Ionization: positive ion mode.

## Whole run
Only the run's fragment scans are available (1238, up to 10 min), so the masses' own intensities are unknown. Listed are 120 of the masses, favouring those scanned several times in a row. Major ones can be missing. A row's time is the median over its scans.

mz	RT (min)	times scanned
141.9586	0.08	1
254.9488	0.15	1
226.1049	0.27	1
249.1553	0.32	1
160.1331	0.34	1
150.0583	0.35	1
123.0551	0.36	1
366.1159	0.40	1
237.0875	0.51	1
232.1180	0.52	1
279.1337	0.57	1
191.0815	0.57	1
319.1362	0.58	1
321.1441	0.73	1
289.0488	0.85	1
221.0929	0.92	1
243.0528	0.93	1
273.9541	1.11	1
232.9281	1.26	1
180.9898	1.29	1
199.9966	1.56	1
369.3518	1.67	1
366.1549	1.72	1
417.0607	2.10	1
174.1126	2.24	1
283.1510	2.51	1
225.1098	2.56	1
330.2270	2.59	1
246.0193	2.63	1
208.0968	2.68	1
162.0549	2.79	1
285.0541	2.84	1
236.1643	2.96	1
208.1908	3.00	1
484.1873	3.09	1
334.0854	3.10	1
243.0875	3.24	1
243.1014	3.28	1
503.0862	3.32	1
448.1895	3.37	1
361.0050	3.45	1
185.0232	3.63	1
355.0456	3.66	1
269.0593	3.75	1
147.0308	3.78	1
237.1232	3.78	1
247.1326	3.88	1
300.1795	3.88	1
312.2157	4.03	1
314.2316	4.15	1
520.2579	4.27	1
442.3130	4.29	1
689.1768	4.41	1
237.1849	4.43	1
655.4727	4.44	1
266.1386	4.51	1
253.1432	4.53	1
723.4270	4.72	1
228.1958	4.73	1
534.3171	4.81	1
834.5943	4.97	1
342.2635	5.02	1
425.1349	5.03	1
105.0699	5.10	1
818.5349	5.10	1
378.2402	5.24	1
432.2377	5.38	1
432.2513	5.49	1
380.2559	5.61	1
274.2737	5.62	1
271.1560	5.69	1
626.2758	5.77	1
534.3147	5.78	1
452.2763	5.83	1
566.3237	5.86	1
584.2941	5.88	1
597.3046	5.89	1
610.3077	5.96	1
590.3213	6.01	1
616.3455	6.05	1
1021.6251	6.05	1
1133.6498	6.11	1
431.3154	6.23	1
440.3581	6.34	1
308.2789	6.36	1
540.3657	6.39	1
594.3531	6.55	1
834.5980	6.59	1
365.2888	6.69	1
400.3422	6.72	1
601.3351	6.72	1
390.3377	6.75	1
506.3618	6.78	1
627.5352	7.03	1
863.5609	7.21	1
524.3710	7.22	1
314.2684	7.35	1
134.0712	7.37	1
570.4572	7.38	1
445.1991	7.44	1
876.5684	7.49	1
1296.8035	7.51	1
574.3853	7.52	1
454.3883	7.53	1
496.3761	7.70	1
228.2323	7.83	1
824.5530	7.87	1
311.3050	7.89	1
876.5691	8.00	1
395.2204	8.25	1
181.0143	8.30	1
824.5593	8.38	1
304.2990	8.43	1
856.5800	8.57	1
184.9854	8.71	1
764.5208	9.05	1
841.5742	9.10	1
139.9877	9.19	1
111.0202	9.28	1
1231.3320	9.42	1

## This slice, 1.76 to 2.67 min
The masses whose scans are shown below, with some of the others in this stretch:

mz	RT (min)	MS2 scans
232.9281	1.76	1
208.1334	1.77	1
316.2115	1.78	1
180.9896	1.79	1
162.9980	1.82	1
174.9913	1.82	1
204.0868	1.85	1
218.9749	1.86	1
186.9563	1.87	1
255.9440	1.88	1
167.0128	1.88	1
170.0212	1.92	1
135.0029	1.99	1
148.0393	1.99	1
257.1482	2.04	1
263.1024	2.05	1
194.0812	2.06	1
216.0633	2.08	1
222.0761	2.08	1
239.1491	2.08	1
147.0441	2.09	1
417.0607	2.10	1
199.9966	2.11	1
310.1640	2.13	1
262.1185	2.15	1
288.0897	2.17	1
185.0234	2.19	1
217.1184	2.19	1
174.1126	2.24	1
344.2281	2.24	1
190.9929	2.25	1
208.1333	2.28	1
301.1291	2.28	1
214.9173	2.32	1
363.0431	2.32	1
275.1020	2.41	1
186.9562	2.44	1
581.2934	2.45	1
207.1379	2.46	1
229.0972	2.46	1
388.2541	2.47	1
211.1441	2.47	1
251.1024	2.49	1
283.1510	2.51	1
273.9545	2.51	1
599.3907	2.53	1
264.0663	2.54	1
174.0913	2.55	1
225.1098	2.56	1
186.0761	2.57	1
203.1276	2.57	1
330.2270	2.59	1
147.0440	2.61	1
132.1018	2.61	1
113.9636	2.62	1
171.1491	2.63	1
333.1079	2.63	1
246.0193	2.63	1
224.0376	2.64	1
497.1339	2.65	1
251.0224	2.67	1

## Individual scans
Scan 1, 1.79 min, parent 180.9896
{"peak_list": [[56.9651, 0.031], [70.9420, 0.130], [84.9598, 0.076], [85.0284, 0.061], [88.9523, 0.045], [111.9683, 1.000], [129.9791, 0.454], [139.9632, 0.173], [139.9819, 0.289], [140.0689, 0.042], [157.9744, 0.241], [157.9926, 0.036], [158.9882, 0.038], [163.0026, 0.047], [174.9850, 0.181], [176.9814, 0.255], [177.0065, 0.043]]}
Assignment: Reads as inorganic or metal-containing ion.

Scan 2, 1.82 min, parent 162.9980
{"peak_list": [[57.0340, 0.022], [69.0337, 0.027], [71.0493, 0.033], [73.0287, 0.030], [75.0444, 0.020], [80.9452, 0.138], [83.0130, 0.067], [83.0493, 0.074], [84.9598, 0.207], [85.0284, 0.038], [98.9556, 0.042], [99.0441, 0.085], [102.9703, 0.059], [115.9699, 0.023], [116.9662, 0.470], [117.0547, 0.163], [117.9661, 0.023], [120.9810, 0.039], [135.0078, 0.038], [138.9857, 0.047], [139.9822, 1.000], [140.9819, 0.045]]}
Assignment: Reads as inorganic or metal-containing ion. A better scan would help confirm this.

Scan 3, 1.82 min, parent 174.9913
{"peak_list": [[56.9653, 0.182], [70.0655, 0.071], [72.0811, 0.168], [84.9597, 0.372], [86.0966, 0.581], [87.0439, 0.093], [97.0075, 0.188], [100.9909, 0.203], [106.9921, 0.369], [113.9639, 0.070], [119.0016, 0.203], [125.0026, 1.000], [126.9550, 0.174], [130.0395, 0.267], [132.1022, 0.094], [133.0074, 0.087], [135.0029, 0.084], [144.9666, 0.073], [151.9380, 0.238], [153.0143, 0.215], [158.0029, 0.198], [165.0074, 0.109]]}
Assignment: Reads as inorganic or metal-containing ion. A better scan would help confirm this.

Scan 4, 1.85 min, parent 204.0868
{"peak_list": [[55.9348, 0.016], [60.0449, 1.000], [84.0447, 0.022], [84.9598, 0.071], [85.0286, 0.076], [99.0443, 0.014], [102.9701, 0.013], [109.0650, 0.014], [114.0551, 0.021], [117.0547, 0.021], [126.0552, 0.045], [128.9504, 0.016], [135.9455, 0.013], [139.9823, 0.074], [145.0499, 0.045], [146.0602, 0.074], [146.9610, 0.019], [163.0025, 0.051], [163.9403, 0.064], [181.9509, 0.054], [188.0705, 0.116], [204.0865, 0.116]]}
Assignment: Ion formula probably C8H14NO5+. Another ion of the same compound would help confirm this.
Peaks:
204.0865 C8H14NO5+ precursor
145.0499 C6H9O4+ loss of C2H5NO
126.0552 C6H8NO2+ loss of C2H6O3
85.0286 C4H5O2+
60.0449 C2H6NO+

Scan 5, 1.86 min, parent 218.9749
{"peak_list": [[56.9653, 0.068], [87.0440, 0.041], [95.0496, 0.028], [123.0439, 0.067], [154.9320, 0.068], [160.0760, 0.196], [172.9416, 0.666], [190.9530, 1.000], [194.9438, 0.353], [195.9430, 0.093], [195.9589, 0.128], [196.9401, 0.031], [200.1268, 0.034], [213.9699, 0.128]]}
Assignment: Reads as inorganic or metal-containing ion.

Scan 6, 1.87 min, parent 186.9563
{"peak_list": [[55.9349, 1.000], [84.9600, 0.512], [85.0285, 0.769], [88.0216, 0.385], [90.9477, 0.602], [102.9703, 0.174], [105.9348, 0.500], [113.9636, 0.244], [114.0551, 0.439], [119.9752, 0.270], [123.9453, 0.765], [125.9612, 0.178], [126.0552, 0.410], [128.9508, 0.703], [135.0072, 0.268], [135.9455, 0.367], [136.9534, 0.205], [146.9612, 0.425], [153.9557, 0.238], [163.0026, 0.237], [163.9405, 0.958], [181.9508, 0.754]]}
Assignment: Reads as inorganic or metal-containing ion.

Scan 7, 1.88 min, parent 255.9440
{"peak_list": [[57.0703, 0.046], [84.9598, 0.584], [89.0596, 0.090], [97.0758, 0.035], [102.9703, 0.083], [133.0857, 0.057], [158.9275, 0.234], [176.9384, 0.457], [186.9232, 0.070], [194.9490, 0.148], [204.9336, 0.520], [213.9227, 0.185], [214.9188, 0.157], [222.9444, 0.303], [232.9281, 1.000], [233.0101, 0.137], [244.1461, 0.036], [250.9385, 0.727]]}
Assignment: Reads as inorganic or metal-containing ion.

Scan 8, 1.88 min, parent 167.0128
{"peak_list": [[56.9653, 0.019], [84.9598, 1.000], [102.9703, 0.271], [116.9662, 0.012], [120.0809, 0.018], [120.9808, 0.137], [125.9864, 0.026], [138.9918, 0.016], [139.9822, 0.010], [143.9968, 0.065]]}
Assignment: Reads as inorganic or metal-containing ion.

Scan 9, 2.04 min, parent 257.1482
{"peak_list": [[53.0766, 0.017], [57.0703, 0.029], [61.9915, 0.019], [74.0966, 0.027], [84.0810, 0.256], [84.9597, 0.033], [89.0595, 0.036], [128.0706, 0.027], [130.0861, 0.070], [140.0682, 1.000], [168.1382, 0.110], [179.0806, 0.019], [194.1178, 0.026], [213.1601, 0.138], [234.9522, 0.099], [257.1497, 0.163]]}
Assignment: Ion formula probably C10H22N2NaO4+. A better scan would help confirm this.
Peaks:
257.1497 C10H22N2NaO4+ precursor
168.1382 C10H18NO+
140.0682 C5H11NNaO2+
130.0861 C6H12NO2+
84.0810 C5H10N+

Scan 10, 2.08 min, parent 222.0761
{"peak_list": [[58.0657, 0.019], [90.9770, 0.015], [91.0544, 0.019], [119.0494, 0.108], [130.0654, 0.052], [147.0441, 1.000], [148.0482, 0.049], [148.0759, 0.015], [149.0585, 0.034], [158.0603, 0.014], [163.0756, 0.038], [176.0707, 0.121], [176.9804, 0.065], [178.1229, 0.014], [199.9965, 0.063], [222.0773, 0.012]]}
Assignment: Tentatively 2-[[(E)-3-(4-hydroxyphenyl)prop-2-enoyl]amino]acetic acid, O=C(O)CNC(=O)C=Cc1ccc(O)cc1 or a related isomer (C11H11NO4, [M+H]+). Class: Carboxylic acids and derivatives.
Possible structures for C11H11NO4 [M+H]+ (probability):
2-[[(E)-3-(4-hydroxyphenyl)prop-2-enoyl]amino]acetic acid, O=C(O)CNC(=O)C=Cc1ccc(O)cc1: 43%
other: 57%
Peaks:
222.0773 C11H12NO4+ precursor
176.0707 C10H10NO2+ loss of CH2O2
147.0441 C9H7O2+ loss of C2H5NO2
130.0654 C9H8N+ loss of C2H4O4
119.0494 C8H7O+

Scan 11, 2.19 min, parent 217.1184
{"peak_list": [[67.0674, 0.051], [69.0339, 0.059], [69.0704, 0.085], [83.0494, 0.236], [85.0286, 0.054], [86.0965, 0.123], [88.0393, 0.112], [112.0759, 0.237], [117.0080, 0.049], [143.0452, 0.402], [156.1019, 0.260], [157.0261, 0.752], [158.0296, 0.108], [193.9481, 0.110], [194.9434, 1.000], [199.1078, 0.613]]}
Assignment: Ion formula probably C9H17N2O4+. The call may need more than this one scan.
Possible structures for C9H16N2O4 [M+H]+ (probability):
2,5-Bis(acetylamino)pentanoic acid, CC(=O)NCCCC(NC(C)=O)C(=O)O: 39%
other: 61%
Peaks:
199.1078 C9H15N2O3+ loss of H2O
156.1019 C8H14NO2+ loss of CH3NO2
143.0452 C5H7N2O3+ loss of C4H10O
112.0759 C6H10NO+
88.0393 C3H6NO2+
86.0965 C5H12N+
85.0286 C4H5O2+
83.0494 C5H7O+
69.0704 C5H9+
69.0339 C4H5O+

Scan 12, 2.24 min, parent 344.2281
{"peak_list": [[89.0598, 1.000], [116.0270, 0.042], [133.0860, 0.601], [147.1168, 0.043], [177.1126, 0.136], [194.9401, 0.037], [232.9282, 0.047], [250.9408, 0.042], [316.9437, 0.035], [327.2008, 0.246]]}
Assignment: C14H30O8, seen as [M+NH4]+; assigned to heptaethylene glycol, OCCOCCOCCOCCOCCOCCOCCO.
Possible structures for C14H30O8 [M+NH4]+ (probability):
heptaethylene glycol, OCCOCCOCCOCCOCCOCCOCCO: 94%
other: 6%
Peaks:
327.2008 C14H31O8+ loss of NH3
177.1126 C8H17O4+ (piece *CCOCCOCCOCCO)
147.1168 C11H15+
133.0860 C6H13O3+ (piece *CCOCCOCCO)
89.0598 C4H9O2+ (piece *CCOCCO)

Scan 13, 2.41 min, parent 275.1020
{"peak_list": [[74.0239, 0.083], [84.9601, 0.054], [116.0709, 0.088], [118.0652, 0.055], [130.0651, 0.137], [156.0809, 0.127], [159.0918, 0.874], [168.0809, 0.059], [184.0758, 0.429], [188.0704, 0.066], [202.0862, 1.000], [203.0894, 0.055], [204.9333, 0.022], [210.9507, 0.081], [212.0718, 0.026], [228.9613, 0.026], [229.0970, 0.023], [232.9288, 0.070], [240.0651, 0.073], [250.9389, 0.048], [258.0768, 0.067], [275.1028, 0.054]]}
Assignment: Level 4: C14H14N2O4 | [M+H]+.
Peaks:
275.1028 C14H15N2O4+ precursor
258.0768 C14H12NO4+ loss of NH3
240.0651 C14H10NO3+ loss of H2O + NH3
202.0862 C12H12NO2+ loss of C2H3NO2
188.0704 C11H10NO2+ loss of C3H5NO2
184.0758 C12H10NO+ loss of C2H5NO3
168.0809 C12H10N+
159.0918 C10H11N2+
156.0809 C11H10N+
130.0651 C9H8N+
118.0652 C8H8N+
116.0709 C5H10NO2+
74.0239 C2H4NO2+

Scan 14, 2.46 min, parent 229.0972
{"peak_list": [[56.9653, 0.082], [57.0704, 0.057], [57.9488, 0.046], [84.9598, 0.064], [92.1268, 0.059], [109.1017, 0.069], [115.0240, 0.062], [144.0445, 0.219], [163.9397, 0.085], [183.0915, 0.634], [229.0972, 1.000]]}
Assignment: The ion is C13H13N2O2+.
Peaks:
229.0972 C13H13N2O2+ precursor
183.0915 C12H11N2+ loss of CH2O2
144.0445 C9H6NO+ loss of C4H7NO

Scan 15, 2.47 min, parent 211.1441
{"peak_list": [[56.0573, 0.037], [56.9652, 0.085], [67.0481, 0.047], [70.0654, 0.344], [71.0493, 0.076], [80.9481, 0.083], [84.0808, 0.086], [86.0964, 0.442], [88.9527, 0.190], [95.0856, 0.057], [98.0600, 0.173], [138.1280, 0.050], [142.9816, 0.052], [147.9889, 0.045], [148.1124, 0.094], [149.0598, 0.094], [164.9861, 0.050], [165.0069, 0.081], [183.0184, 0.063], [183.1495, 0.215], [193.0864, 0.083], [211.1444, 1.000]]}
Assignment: The ion is C11H19N2O2+.
Possible structures for C11H18N2O2 [M+H]+ (probability):
Cyclo(proline-leucine), CC(C)CC1NC(=O)C2CCCN2C1=O: 12%
other: 88%
Peaks:
211.1444 C11H19N2O2+ precursor
183.1495 C10H19N2O+ loss of CO
148.1124 C10H14N+ loss of CH5NO2
138.1280 C9H16N+ loss of C2H3NO2
98.0600 C5H8NO+
95.0856 C7H11+
86.0964 C5H12N+
84.0808 C5H10N+
71.0493 C4H7O+
70.0654 C4H8N+

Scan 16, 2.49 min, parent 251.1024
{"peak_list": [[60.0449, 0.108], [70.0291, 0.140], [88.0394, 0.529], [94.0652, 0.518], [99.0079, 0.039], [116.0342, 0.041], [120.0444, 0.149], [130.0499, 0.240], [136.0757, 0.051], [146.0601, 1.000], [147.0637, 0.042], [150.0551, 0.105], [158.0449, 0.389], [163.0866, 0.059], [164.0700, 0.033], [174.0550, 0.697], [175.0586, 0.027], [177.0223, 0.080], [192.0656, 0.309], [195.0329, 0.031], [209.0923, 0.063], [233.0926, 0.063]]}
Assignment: C12H14N2O4, [M+H]+, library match (level 2). SMILES CC(=O)NC(CC(=O)c1ccccc1N)C(=O)O Regioisomers cannot be ruled out by MS2.
Peaks:
233.0926 C12H13N2O3+ loss of H2O
209.0923 C10H13N2O3+ loss of C2H2O
192.0656 C10H10NO3+ (piece *C(CC(=O)c1ccccc1N)C(=O)O)
174.0550 C10H8NO2+ loss of C2H7NO2
164.0700 C9H10NO2+ loss of C3H5NO2
163.0866 C9H11N2O+ loss of C3H4O3
158.0449 C6H8NO4+ (piece *C(=O)CC(NC(C)=O)C(=O)O)
150.0551 C8H8NO2+
146.0601 C9H8NO+
136.0757 C8H10NO+ (piece *CC(=O)c1ccccc1N)
130.0499 C5H8NO3+ (piece *CC(NC(C)=O)C(=O)O)
120.0444 C7H6NO+ (piece *C(=O)c1ccccc1N)
116.0342 C4H6NO3+ (piece *C(NC(C)=O)C(=O)O)
99.0079 C4H3O3+
94.0652 C6H8N+ (piece *c1ccccc1N)
88.0394 C3H6NO2+
70.0291 C3H4NO+
60.0449 C2H6NO+

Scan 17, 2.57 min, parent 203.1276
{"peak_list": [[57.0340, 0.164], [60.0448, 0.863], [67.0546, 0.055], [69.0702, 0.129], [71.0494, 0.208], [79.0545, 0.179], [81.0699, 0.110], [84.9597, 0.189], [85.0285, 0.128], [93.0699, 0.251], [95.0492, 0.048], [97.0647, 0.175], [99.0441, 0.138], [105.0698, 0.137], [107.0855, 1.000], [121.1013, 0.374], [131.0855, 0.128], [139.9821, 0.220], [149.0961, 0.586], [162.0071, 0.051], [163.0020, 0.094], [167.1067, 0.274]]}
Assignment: Ion C10H19O4+, likely [M+H]+ of C10H18O4; structure open.
Peaks:
167.1067 C10H15O2+ loss of 2 H2O
149.0961 C10H13O+ loss of 3 H2O
131.0855 C10H11+
121.1013 C9H13+
107.0855 C8H11+
105.0698 C8H9+
99.0441 C5H7O2+
97.0647 C6H9O+
95.0492 C6H7O+
93.0699 C7H9+
85.0285 C4H5O2+
81.0699 C6H9+
79.0545 C6H7+
71.0494 C4H7O+
69.0702 C5H9+
67.0546 C5H7+
57.0340 C3H5O+

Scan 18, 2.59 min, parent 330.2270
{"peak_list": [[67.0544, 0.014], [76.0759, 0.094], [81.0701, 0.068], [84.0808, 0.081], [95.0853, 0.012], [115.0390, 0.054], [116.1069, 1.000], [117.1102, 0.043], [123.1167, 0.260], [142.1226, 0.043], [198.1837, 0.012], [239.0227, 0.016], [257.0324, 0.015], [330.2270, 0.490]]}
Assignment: Ion C17H32NO5+, likely [M+H]+ of C17H31NO5; structure open.
Possible structures for C17H31NO5 [M+H]+ (probability):
COCCN1C(C)(C)CC(OC(=O)CCCC(=O)O)CC1(C)C (in silico): 9%
COCCN1C(C)(C)CC(OC(=O)CCC(=O)OC)CC1(C)C (in silico): 6%
other: 85%
Peaks:
330.2270 C17H32NO5+ precursor
142.1226 C8H16NO+
123.1167 C9H15+
116.1069 C6H14NO+
115.0390 C5H7O3+
84.0808 C5H10N+
81.0701 C6H9+
76.0759 C3H10NO+

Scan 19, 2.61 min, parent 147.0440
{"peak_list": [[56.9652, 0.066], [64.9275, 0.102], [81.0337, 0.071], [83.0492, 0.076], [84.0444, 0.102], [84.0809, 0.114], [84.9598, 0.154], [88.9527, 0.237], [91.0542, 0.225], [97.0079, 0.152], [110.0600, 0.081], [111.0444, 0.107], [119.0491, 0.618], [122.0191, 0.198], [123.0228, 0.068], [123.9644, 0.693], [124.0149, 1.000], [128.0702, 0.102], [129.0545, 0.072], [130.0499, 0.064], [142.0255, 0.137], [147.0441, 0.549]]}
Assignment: Mass differences fit CO to 119.0491. Small ions: 91.0542 C7H7+, 84.0809 C5H10N+, 84.0444 C4H6NO+, 83.0492 C5H7O+, 81.0337 C5H5O+. Commonly read as 91.0542 (benzyl or tropylium), though other structures fit. No confident formula. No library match.

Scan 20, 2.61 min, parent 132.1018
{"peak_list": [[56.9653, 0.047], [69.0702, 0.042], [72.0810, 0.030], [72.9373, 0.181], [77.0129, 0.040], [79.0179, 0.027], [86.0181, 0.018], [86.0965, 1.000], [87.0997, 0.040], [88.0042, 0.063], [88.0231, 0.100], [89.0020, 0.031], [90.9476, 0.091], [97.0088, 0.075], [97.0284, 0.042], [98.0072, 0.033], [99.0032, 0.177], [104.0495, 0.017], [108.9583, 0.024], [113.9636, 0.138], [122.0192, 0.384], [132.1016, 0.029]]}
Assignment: Ion C6H14NO2+, likely [M+H]+ of C6H13NO2; structure open.
Possible structures for C6H13NO2 [M+H]+ (probability):
Leucine, CC(C)CC(N)C(=O)O: 28%
Isoleucine, CCC(C)C(N)C(=O)O: 12%
Norleucine, CCCCC(N)C(=O)O: 5%
other: 55%
Peaks:
132.1016 C6H14NO2+ precursor
86.0965 C5H12N+ loss of CH2O2
69.0702 C5H9+ loss of CH5NO2

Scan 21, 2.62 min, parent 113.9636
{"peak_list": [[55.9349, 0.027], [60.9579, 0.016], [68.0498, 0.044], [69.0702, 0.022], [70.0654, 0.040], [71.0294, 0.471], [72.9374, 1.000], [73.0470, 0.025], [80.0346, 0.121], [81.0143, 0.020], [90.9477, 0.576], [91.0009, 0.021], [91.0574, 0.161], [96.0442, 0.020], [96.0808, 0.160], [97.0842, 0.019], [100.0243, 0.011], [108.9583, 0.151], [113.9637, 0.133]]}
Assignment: Probably not a sample metabolite as such: iron adduct ion, FeC2H4NO+.

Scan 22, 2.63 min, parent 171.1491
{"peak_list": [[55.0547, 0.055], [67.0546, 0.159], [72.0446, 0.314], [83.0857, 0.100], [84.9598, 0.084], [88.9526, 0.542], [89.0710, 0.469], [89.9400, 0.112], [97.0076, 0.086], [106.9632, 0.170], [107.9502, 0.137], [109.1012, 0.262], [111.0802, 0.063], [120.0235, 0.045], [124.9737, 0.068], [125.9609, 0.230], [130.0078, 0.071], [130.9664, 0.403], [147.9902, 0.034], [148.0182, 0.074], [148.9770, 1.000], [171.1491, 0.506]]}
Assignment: Ion C9H19N2O+, likely [M+H]+ of C9H18N2O; structure open. Some main peaks are unassigned, so the spectrum may be mixed.

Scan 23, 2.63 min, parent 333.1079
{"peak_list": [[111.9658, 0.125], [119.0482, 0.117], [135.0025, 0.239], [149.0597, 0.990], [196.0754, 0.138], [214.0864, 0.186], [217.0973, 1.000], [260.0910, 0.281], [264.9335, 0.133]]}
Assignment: Ion formula probably C16H17N2O6+.
Peaks:
260.0910 C14H14NO4+ loss of C2H3NO2
217.0973 C12H13N2O2+
214.0864 C13H12NO2+
196.0754 C13H10NO+
149.0597 C9H9O2+
119.0482 C8H7O+

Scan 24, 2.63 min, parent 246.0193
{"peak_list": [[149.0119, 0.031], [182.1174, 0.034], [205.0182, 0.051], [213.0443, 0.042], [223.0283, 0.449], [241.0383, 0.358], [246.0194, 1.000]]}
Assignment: Reads as metal adduct ion.

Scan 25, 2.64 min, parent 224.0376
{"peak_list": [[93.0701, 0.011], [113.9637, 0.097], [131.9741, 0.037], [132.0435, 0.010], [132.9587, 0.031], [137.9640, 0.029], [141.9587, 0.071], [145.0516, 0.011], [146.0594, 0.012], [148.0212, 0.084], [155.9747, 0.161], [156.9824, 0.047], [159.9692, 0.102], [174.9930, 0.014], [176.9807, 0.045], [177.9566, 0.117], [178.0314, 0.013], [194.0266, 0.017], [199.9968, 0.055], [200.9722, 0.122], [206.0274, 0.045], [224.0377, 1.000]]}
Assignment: Reads as inorganic or metal-containing ion.

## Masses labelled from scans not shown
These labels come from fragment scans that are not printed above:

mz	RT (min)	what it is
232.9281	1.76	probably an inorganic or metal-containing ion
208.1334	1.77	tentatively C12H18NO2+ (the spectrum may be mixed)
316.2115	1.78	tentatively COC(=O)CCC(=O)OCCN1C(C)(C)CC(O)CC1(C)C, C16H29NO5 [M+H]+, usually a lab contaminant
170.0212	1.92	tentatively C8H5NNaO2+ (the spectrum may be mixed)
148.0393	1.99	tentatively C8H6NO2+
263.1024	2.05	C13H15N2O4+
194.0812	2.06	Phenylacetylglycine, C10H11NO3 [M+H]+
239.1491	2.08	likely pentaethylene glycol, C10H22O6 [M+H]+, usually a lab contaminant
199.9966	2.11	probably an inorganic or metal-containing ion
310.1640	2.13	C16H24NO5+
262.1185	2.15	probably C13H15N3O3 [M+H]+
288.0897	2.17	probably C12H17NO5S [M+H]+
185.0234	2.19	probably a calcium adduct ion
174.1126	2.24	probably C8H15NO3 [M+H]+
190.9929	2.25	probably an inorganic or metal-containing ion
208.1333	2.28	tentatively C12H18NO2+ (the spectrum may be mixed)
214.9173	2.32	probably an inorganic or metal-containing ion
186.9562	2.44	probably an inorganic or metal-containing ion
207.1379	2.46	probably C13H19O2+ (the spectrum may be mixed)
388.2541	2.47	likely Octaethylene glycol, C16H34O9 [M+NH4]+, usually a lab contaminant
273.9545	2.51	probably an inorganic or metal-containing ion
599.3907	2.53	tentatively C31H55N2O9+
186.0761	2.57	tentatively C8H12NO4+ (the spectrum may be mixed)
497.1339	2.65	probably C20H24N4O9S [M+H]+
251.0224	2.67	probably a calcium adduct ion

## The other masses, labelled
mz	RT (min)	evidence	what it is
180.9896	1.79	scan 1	probably an inorganic or metal-containing ion
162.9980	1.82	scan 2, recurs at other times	probably an inorganic or metal-containing ion (perhaps background, or a peak's tail)
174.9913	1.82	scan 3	probably an inorganic or metal-containing ion
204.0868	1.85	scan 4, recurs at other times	tentatively C8H14NO5+ (perhaps background, or a peak's tail)
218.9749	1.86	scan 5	probably an inorganic or metal-containing ion
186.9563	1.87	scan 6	probably an inorganic or metal-containing ion
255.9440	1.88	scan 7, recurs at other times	probably an inorganic or metal-containing ion (perhaps background, or a peak's tail)
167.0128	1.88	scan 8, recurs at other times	probably an inorganic or metal-containing ion (perhaps background, or a peak's tail)
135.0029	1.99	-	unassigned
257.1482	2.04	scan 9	tentatively C10H22N2NaO4+
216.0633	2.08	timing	probably [M+Na]+ of the molecule that gives 194.0812 (Phenylacetylglycine)
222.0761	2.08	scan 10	tentatively 2-[[(E)-3-(4-hydroxyphenyl)prop-2-enoyl]amino]acetic acid or an isomer, C11H11NO4 [M+H]+
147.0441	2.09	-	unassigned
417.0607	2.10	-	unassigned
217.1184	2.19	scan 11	tentatively C9H17N2O4+
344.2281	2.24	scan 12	heptaethylene glycol, C14H30O8 [M+NH4]+, usually a lab contaminant
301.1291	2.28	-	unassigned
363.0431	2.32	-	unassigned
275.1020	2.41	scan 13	probably C14H14N2O4 [M+H]+
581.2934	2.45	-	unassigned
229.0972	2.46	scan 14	C13H13N2O2+
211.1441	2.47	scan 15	C11H19N2O2+
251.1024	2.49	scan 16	putatively CC(=O)NC(CC(=O)c1ccccc1N)C(=O)O, C12H14N2O4 [M+H]+
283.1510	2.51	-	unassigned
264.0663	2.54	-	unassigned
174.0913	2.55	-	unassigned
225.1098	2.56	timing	probably [M+Na]+ of the molecule that gives 203.1276 (C10H18O4)
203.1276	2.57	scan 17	probably C10H18O4 [M+H]+
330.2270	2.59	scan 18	probably C17H31NO5 [M+H]+
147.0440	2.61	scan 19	unassigned
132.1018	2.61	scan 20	probably C6H13NO2 [M+H]+
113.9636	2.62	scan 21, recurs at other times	probably an iron adduct ion (perhaps background, or a peak's tail)
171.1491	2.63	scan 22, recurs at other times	probably C9H18N2O [M+H]+ (the spectrum may be mixed) (perhaps background, or a peak's tail)
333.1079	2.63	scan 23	tentatively C16H17N2O6+
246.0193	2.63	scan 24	probably a metal adduct ion
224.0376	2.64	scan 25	probably an inorganic or metal-containing ion

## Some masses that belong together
- At 2.06 min, 2 masses probably come from one molecule, Phenylacetylglycine (C10H11NO3): 194.0812 [M+H]+ and 216.0633 [M+Na]+.
- At 2.57 min, 2 masses probably come from one molecule, C10H18O4: 203.1276 [M+H]+ and 225.1098 [M+Na]+.